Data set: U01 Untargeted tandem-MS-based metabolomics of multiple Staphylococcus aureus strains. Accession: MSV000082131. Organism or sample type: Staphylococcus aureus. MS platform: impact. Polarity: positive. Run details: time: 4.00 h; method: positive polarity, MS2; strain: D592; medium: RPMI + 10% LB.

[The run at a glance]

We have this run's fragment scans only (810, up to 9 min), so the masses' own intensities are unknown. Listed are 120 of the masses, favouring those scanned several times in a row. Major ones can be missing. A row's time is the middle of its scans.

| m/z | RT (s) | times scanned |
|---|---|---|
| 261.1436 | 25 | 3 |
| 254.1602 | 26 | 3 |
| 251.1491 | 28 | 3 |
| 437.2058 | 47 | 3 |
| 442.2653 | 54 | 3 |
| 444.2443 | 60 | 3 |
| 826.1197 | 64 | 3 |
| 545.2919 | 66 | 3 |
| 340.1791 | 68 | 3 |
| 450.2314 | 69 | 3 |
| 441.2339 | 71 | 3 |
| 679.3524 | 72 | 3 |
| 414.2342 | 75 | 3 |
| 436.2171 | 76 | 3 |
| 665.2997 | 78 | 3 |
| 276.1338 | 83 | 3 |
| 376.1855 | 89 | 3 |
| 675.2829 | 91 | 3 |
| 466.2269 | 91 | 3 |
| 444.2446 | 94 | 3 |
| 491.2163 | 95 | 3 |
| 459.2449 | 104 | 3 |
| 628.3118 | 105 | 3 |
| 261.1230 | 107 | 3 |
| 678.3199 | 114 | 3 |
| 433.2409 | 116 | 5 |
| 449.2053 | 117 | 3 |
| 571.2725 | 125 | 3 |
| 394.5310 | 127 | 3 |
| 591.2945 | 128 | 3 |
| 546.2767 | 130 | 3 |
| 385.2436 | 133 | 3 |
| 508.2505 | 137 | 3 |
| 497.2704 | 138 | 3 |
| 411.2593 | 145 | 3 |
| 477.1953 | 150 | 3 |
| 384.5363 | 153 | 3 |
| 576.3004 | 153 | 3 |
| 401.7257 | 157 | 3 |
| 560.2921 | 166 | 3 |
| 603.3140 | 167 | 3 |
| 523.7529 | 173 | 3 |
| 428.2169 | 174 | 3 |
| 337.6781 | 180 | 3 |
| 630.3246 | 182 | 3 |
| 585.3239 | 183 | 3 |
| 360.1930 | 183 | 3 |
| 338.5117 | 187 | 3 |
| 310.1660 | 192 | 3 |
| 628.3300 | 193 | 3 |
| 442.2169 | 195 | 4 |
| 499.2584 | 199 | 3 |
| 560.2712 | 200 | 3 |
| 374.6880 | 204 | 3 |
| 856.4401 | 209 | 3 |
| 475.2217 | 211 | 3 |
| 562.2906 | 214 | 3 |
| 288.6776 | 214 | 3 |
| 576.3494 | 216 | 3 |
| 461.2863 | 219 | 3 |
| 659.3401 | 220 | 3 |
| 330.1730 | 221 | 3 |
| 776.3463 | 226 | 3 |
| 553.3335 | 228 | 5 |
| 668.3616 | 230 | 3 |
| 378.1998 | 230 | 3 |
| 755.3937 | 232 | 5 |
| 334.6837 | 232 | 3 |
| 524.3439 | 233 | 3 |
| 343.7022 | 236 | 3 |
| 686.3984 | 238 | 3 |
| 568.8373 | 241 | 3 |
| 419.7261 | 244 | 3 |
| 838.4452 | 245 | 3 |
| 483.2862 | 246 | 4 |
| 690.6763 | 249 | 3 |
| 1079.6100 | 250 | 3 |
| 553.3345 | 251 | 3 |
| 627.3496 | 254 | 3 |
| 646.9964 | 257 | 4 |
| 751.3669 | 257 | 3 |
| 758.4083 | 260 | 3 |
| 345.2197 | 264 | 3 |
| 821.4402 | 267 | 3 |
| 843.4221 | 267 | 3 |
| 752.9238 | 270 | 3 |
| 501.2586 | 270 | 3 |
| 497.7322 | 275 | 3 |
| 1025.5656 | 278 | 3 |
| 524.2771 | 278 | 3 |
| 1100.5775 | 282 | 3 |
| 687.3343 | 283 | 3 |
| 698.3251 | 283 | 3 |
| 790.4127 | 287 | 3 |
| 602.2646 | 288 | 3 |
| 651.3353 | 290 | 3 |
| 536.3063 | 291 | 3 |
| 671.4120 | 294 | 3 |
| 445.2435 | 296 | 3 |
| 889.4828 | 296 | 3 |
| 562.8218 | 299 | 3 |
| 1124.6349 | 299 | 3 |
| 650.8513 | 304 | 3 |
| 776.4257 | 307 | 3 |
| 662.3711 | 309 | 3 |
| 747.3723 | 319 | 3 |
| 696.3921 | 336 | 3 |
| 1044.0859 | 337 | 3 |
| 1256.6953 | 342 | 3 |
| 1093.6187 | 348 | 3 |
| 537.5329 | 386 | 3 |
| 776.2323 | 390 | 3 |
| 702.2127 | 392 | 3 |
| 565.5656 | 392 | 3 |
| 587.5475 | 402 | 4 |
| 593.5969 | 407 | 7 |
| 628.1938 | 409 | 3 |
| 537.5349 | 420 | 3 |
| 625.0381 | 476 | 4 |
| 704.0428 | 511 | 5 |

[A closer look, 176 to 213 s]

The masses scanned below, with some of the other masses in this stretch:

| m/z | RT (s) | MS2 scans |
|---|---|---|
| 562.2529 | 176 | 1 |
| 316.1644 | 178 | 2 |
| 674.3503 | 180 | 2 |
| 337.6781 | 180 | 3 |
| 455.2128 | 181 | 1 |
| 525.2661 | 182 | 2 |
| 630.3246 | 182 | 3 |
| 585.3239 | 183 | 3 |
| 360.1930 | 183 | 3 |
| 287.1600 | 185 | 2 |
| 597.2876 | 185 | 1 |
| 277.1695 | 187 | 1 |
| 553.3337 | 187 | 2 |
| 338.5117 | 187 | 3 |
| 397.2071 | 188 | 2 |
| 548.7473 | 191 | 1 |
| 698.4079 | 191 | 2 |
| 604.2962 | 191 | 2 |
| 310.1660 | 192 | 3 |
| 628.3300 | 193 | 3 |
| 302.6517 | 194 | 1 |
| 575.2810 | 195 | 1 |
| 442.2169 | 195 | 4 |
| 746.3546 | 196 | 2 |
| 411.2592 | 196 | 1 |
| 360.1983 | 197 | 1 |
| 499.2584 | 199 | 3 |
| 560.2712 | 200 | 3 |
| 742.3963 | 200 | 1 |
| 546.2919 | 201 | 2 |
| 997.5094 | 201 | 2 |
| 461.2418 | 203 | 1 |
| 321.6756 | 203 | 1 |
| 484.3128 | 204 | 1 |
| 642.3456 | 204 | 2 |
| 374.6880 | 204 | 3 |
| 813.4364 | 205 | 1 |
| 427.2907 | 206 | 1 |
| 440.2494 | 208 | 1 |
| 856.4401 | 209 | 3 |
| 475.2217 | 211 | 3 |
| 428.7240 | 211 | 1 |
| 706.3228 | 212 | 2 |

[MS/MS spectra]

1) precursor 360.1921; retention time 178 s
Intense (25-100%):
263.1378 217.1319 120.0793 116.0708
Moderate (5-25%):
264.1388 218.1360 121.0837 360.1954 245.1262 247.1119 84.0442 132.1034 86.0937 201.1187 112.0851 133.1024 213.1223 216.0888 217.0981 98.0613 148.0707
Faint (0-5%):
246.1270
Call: C19H26N3O4+; most likely C19H25N3O4 as [M+H]+. No structure assigned. Class: Polypeptides. This scan alone may not settle the call.
Chance of each structure for C19H25N3O4 [M+H]+: Pro-Phe-Pro, O=C(NC(Cc1ccccc1)C(=O)N1CCCC1C(=O)O)C1CCCN1: 36% | other: 64%
Peaks: 263.1378 C14H19N2O3+ | 245.1262 C14H17N2O2+ | 217.1319 C13H17N2O+ | 217.0981 C17H13+ | 213.1223 C10H17N2O3+ | 148.0707 C4H10N3O3+ | 120.0793 C8H10N+ | 116.0708 C5H10NO2+ | 112.0851 C5H10N3+ | 84.0442 C4H6NO+

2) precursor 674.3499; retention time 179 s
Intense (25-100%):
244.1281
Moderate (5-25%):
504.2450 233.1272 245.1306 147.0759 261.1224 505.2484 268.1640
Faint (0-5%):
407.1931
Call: Tentatively CC(N)C(=O)NC(C(=O)N1CCCC1C(=O)NC(Cc1ccc(O)cc1)C(=O)N1CCCC1C(=O)NC(CCC(N)=O)C(=O)O)C(C)C or a related isomer (C32H47N7O9, [M+H]+).
Peaks: 407.1931 C24H27N2O4+ | 268.1640 C13H22N3O3+ | 261.1224 C14H17N2O3+ | 233.1272 C13H17N2O2+ | 147.0759 C5H11N2O3+

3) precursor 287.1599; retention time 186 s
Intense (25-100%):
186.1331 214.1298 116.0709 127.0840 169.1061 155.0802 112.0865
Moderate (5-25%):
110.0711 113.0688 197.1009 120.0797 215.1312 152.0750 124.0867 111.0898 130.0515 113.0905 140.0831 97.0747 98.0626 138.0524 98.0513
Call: By mass alone: 120.0797 C8H10N+, 116.0709 C5H10NO2+. Ranked ion formulas (unconfirmed): C13H23N2O5+, score 0.22.

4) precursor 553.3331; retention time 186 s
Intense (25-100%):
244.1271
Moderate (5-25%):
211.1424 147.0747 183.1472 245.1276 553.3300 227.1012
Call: Tentatively CC(C)CC(N)C(=O)N1CCCC1C(=O)NC(C(=O)N1CCCC1C(=O)NC(CCC(N)=O)C(=O)O)C(C)C or a related isomer (C26H44N6O7, [M+H]+).
Peaks: 553.3300 C26H45N6O7+ precursor | 244.1271 C10H18N3O4+ | 211.1424 C11H19N2O2+ | 183.1472 C10H19N2O+ | 147.0747 C5H11N2O3+

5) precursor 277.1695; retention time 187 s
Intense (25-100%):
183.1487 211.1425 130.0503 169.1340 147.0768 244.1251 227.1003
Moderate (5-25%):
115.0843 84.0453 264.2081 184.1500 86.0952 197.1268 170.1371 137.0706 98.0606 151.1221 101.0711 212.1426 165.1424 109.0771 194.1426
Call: By mass alone: 101.0711 C4H9N2O+, 98.0606 C5H8NO+, 86.0952 C5H12N+.

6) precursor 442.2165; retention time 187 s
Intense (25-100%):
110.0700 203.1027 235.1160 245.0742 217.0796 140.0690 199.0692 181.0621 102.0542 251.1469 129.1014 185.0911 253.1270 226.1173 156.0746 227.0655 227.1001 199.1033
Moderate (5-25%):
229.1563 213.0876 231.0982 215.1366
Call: By mass alone: 102.0542 C4H8NO2+.

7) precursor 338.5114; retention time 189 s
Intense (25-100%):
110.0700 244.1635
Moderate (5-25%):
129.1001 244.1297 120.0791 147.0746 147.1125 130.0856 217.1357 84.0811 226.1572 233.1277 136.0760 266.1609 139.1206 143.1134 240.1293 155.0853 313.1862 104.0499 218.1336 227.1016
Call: By mass alone: 84.0811 C5H10N+.

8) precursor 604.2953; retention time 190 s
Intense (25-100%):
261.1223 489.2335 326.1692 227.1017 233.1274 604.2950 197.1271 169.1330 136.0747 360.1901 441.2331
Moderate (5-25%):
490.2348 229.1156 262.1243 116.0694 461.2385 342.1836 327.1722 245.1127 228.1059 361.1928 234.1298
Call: Likely beta-casochemotide-1, CC(C)C(NC(=O)C1CCCN1C(=O)C(N)Cc1ccc(O)cc1)C(=O)NC(CCC(=O)O)C(=O)N1CCCC1C(=O)O or a close isomer (C29H41N5O9, [M+H]+). Class: Polypeptides.
Peaks: 604.2950 C29H42N5O9+ precursor | 342.1836 C12H28N3O8+ | 326.1692 C15H24N3O5+ | 261.1223 C14H17N2O3+ | 245.1127 C10H17N2O5+ | 233.1274 C13H17N2O2+ | 229.1156 C10H17N2O4+ | 227.1017 C10H15N2O4+ | 197.1271 C10H17N2O2+ | 169.1330 C9H17N2O+ | 136.0747 C8H10NO+ | 116.0694 C5H10NO2+

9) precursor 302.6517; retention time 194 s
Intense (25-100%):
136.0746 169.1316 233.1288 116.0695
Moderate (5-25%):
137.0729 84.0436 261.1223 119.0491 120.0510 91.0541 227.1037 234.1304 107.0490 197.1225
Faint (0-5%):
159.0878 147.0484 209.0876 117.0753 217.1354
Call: By mass alone: 91.0541 C7H7+, 84.0436 C4H6NO+.

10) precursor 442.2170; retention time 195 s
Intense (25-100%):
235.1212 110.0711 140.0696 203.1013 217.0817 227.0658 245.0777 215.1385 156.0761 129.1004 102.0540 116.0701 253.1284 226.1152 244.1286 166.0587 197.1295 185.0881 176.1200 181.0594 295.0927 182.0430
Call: By mass alone: 116.0701 C5H10NO2+, 102.0540 C4H8NO2+.

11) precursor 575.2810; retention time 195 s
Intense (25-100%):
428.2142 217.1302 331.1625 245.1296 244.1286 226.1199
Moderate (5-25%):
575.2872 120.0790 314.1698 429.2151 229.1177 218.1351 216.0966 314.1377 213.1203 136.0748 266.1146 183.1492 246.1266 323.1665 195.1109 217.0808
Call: Tentatively NC(=O)CCC(NC(=O)C1CCCN1C(=O)C1CCCN1C(=O)C(N)Cc1ccccc1)C(=O)NC(CO)C(=O)O or a related isomer (C27H38N6O8, [M+H]+). Class: Polypeptides.
Chance of each structure for C27H38N6O8 [M+H]+: NC(=O)CCC(NC(=O)C1CCCN1C(=O)C1CCCN1C(=O)C(N)Cc1ccccc1)C(=O)NC(CO)C(=O)O: 43% | other: 57%
Peaks: 428.2142 C23H30N3O5+ | 331.1625 C18H23N2O4+ | 266.1146 C17H16NO2+ | 246.1266 C18H16N+ | 245.1296 C19H17+ | 226.1199 C15H16NO+ | 216.0966 C8H14N3O4+ | 213.1203 C10H17N2O3+ | 195.1109 C10H15N2O2+ | 136.0748 C8H10NO+ | 120.0790 C8H10N+

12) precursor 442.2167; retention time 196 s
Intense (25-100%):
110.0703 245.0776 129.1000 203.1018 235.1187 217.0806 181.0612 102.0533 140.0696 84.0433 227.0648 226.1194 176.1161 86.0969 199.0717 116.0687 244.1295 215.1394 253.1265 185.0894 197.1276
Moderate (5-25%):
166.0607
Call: By mass alone: 116.0687 C5H10NO2+, 102.0533 C4H8NO2+, 86.0969 C5H12N+. Ranked ion formulas (unconfirmed): C20H32N3O8+, score 0.12.

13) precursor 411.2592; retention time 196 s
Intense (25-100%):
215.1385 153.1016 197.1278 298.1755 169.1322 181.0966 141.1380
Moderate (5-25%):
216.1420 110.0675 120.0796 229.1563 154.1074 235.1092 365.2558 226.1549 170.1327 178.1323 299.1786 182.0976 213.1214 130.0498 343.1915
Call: Ion formula probably C20H35N4O5+.
Peaks: 343.1915 C15H27N4O5+ | 235.1092 C17H15O+ | 229.1563 C16H21O+ | 215.1385 C10H19N2O3+ | 213.1214 C10H17N2O3+ | 197.1278 C10H17N2O2+ | 181.0966 C9H13N2O2+ | 178.1323 C10H16N3+ | 169.1322 C9H17N2O+ | 153.1016 C8H13N2O+ | 141.1380 C8H17N2+ | 130.0498 C5H8NO3+ | 120.0796 C8H10N+

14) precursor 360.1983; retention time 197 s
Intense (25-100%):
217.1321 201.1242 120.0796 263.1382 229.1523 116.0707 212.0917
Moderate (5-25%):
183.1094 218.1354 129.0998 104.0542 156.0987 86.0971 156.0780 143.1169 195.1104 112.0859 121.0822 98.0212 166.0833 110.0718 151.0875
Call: By mass alone: 120.0796 C8H10N+, 116.0707 C5H10NO2+, 86.0971 C5H12N+.

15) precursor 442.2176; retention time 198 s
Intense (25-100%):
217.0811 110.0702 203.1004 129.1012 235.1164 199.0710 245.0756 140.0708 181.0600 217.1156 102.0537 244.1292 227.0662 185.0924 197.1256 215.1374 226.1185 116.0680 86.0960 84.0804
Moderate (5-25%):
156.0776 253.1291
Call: By mass alone: 140.0708 C7H10NO2+, 102.0537 C4H8NO2+, 86.0960 C5H12N+, 84.0804 C5H10N+. Ranked ion formulas (unconfirmed): C20H32N3O8+, score 0.10.

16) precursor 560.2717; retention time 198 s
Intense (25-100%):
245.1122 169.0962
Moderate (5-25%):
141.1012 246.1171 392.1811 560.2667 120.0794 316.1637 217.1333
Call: Likely CC(N)C(=O)N1CCCC1C(=O)NC(Cc1ccccc1)C(=O)N1CCCC1C(=O)NC(CCC(=O)O)C(=O)O or a close isomer (C27H37N5O8, [M+H]+). Class: Polypeptides.
Peaks: 560.2667 C27H38N5O8+ precursor | 316.1637 C17H22N3O3+ | 245.1122 C10H17N2O5+ | 217.1333 C13H17N2O+ | 169.0962 C8H13N2O2+ | 141.1012 C7H13N2O+ | 120.0794 C8H10N+

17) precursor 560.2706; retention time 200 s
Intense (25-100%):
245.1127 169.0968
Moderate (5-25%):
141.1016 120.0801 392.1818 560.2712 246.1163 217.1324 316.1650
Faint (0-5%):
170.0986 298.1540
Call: Likely CC(N)C(=O)N1CCCC1C(=O)NC(Cc1ccccc1)C(=O)N1CCCC1C(=O)NC(CCC(=O)O)C(=O)O or a close isomer (C27H37N5O8, [M+H]+). Class: Polypeptides.
Peaks: 560.2712 C27H38N5O8+ precursor | 392.1818 C24H26NO4+ | 245.1127 C10H17N2O5+ | 217.1324 C13H17N2O+ | 169.0968 C8H13N2O2+ | 141.1016 C7H13N2O+ | 120.0801 C8H10N+

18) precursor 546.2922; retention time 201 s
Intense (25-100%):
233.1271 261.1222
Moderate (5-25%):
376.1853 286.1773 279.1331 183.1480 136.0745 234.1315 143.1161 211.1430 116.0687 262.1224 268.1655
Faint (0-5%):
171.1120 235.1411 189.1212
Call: Tentatively CC(N)C(=O)NC(C(=O)N1CCCC1C(=O)NC(Cc1ccc(O)cc1)C(=O)N1CCCC1C(=O)O)C(C)C or a related isomer (C27H39N5O7, [M+H]+). Class: Polypeptides.
Peaks: 286.1773 C18H24NO2+ | 262.1224 C18H16NO+ | 261.1222 C14H17N2O3+ | 235.1411 C13H19N2O2+ | 233.1271 C13H17N2O2+ | 211.1430 C11H19N2O2+ | 189.1212 C8H17N2O3+ | 183.1480 C10H19N2O+ | 171.1120 C8H15N2O2+ | 143.1161 C7H15N2O+ | 136.0745 C8H10NO+ | 116.0687 C5H10NO2+

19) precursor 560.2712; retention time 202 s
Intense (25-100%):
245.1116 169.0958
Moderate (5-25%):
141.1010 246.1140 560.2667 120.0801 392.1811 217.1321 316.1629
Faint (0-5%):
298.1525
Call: Likely CC(N)C(=O)N1CCCC1C(=O)NC(Cc1ccccc1)C(=O)N1CCCC1C(=O)NC(CCC(=O)O)C(=O)O or a close isomer (C27H37N5O8, [M+H]+). Class: Polypeptides.
Peaks: 560.2667 C27H38N5O8+ precursor | 316.1629 C17H22N3O3+ | 298.1525 C17H20N3O2+ | 245.1116 C10H17N2O5+ | 217.1321 C13H17N2O+ | 169.0958 C8H13N2O2+ | 141.1010 C7H13N2O+ | 120.0801 C8H10N+

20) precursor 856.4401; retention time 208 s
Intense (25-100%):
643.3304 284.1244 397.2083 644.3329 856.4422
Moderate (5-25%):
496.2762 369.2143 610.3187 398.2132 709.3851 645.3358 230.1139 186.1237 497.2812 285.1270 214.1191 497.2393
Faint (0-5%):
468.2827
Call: C37H62N9O14+; most likely C37H61N9O14 as [M+H]+. No structure assigned. Class: Carboxylic acids and derivatives.
Chance of each structure for C37H61N9O14 [M+H]+: CCC(C)C(NC(=O)C(CCC(=O)O)NC(=O)CNC(=O)C1CCCN1C(=O)C(NC(=O)C(N)CC(N)=O)C(C)C)C(=O)NC(C(=O)NC(CCC(=O)O)C(=O)O)C(C)C (in silico): 7% | CC(C)CC(NC(=O)C(CCC(=O)O)NC(=O)CNC(=O)C1CCCN1C(=O)C(NC(=O)C(N)CC(N)=O)C(C)C)C(=O)NC(C(=O)NC(CCC(=O)O)C(=O)O)C(C)C (in silico): 4% | other: 89%

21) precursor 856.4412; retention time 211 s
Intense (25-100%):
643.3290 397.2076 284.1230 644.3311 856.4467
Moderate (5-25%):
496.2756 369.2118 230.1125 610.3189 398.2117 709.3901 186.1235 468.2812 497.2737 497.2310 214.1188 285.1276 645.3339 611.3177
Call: C37H62N9O14+; most likely C37H61N9O14 as [M+H]+. No structure assigned. Class: Carboxylic acids and derivatives.
Chance of each structure for C37H61N9O14 [M+H]+: CCC(C)C(NC(=O)C(CCC(=O)O)NC(=O)CNC(=O)C1CCCN1C(=O)C(NC(=O)C(N)CC(N)=O)C(C)C)C(=O)NC(C(=O)NC(CCC(=O)O)C(=O)O)C(C)C (in silico): 7% | CC(C)CC(NC(=O)C(CCC(=O)O)NC(=O)CNC(=O)C1CCCN1C(=O)C(NC(=O)C(N)CC(N)=O)C(C)C)C(=O)NC(C(=O)NC(CCC(=O)O)C(=O)O)C(C)C (in silico): 4% | other: 89%

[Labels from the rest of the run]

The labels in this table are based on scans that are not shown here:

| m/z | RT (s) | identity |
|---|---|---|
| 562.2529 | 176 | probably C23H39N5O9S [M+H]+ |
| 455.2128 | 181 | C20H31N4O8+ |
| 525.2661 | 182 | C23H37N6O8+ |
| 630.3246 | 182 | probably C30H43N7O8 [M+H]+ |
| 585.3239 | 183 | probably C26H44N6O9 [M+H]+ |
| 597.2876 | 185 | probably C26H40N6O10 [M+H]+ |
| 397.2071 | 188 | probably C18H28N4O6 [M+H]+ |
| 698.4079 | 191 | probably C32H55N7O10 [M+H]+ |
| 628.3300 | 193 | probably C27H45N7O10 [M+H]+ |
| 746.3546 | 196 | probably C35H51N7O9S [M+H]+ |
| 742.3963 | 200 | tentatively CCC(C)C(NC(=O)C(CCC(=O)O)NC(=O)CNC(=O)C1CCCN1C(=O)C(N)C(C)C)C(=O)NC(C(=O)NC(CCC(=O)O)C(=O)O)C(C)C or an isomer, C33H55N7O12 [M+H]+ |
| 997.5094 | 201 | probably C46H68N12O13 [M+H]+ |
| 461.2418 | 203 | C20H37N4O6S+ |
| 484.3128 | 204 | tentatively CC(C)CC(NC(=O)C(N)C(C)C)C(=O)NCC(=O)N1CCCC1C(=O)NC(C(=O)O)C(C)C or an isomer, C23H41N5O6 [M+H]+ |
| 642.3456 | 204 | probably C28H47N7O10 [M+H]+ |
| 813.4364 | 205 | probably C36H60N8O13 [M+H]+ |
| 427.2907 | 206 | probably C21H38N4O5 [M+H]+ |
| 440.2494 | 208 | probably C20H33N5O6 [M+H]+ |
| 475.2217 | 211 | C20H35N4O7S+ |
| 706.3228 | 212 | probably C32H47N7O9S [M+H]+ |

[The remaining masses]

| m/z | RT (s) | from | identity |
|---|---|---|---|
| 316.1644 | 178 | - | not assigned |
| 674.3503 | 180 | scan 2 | tentatively CC(N)C(=O)NC(C(=O)N1CCCC1C(=O)NC(Cc1ccc(O)cc1)C(=O)N1CCCC1C(=O)NC(CCC(N)=O)C(=O)O)C(C)C or an isomer, C32H47N7O9 [M+H]+ |
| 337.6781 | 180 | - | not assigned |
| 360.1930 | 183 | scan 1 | probably C19H25N3O4 [M+H]+ |
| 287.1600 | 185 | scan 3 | not assigned |
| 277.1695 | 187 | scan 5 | not assigned |
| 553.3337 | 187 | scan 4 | tentatively CC(C)CC(N)C(=O)N1CCCC1C(=O)NC(C(=O)N1CCCC1C(=O)NC(CCC(N)=O)C(=O)O)C(C)C or an isomer, C26H44N6O7 [M+H]+ |
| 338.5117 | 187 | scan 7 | not assigned |
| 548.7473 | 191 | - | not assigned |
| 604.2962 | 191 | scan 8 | likely beta-casochemotide-1 or an isomer, C29H41N5O9 [M+H]+ |
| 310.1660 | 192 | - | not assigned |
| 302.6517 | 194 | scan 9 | not assigned |
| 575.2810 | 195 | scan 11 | tentatively NC(=O)CCC(NC(=O)C1CCCN1C(=O)C1CCCN1C(=O)C(N)Cc1ccccc1)C(=O)NC(CO)C(=O)O or an isomer, C27H38N6O8 [M+H]+ |
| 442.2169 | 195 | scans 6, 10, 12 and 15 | not assigned |
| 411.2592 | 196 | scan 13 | tentatively C20H35N4O5+ |
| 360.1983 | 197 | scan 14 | not assigned |
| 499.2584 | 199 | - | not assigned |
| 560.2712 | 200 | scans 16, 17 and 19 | likely CC(N)C(=O)N1CCCC1C(=O)NC(Cc1ccccc1)C(=O)N1CCCC1C(=O)NC(CCC(=O)O)C(=O)O or an isomer, C27H37N5O8 [M+H]+ |
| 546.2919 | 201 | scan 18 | tentatively CC(N)C(=O)NC(C(=O)N1CCCC1C(=O)NC(Cc1ccc(O)cc1)C(=O)N1CCCC1C(=O)O)C(C)C or an isomer, C27H39N5O7 [M+H]+ |
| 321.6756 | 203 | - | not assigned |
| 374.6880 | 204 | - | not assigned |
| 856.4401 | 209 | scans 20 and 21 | probably C37H61N9O14 [M+H]+ |
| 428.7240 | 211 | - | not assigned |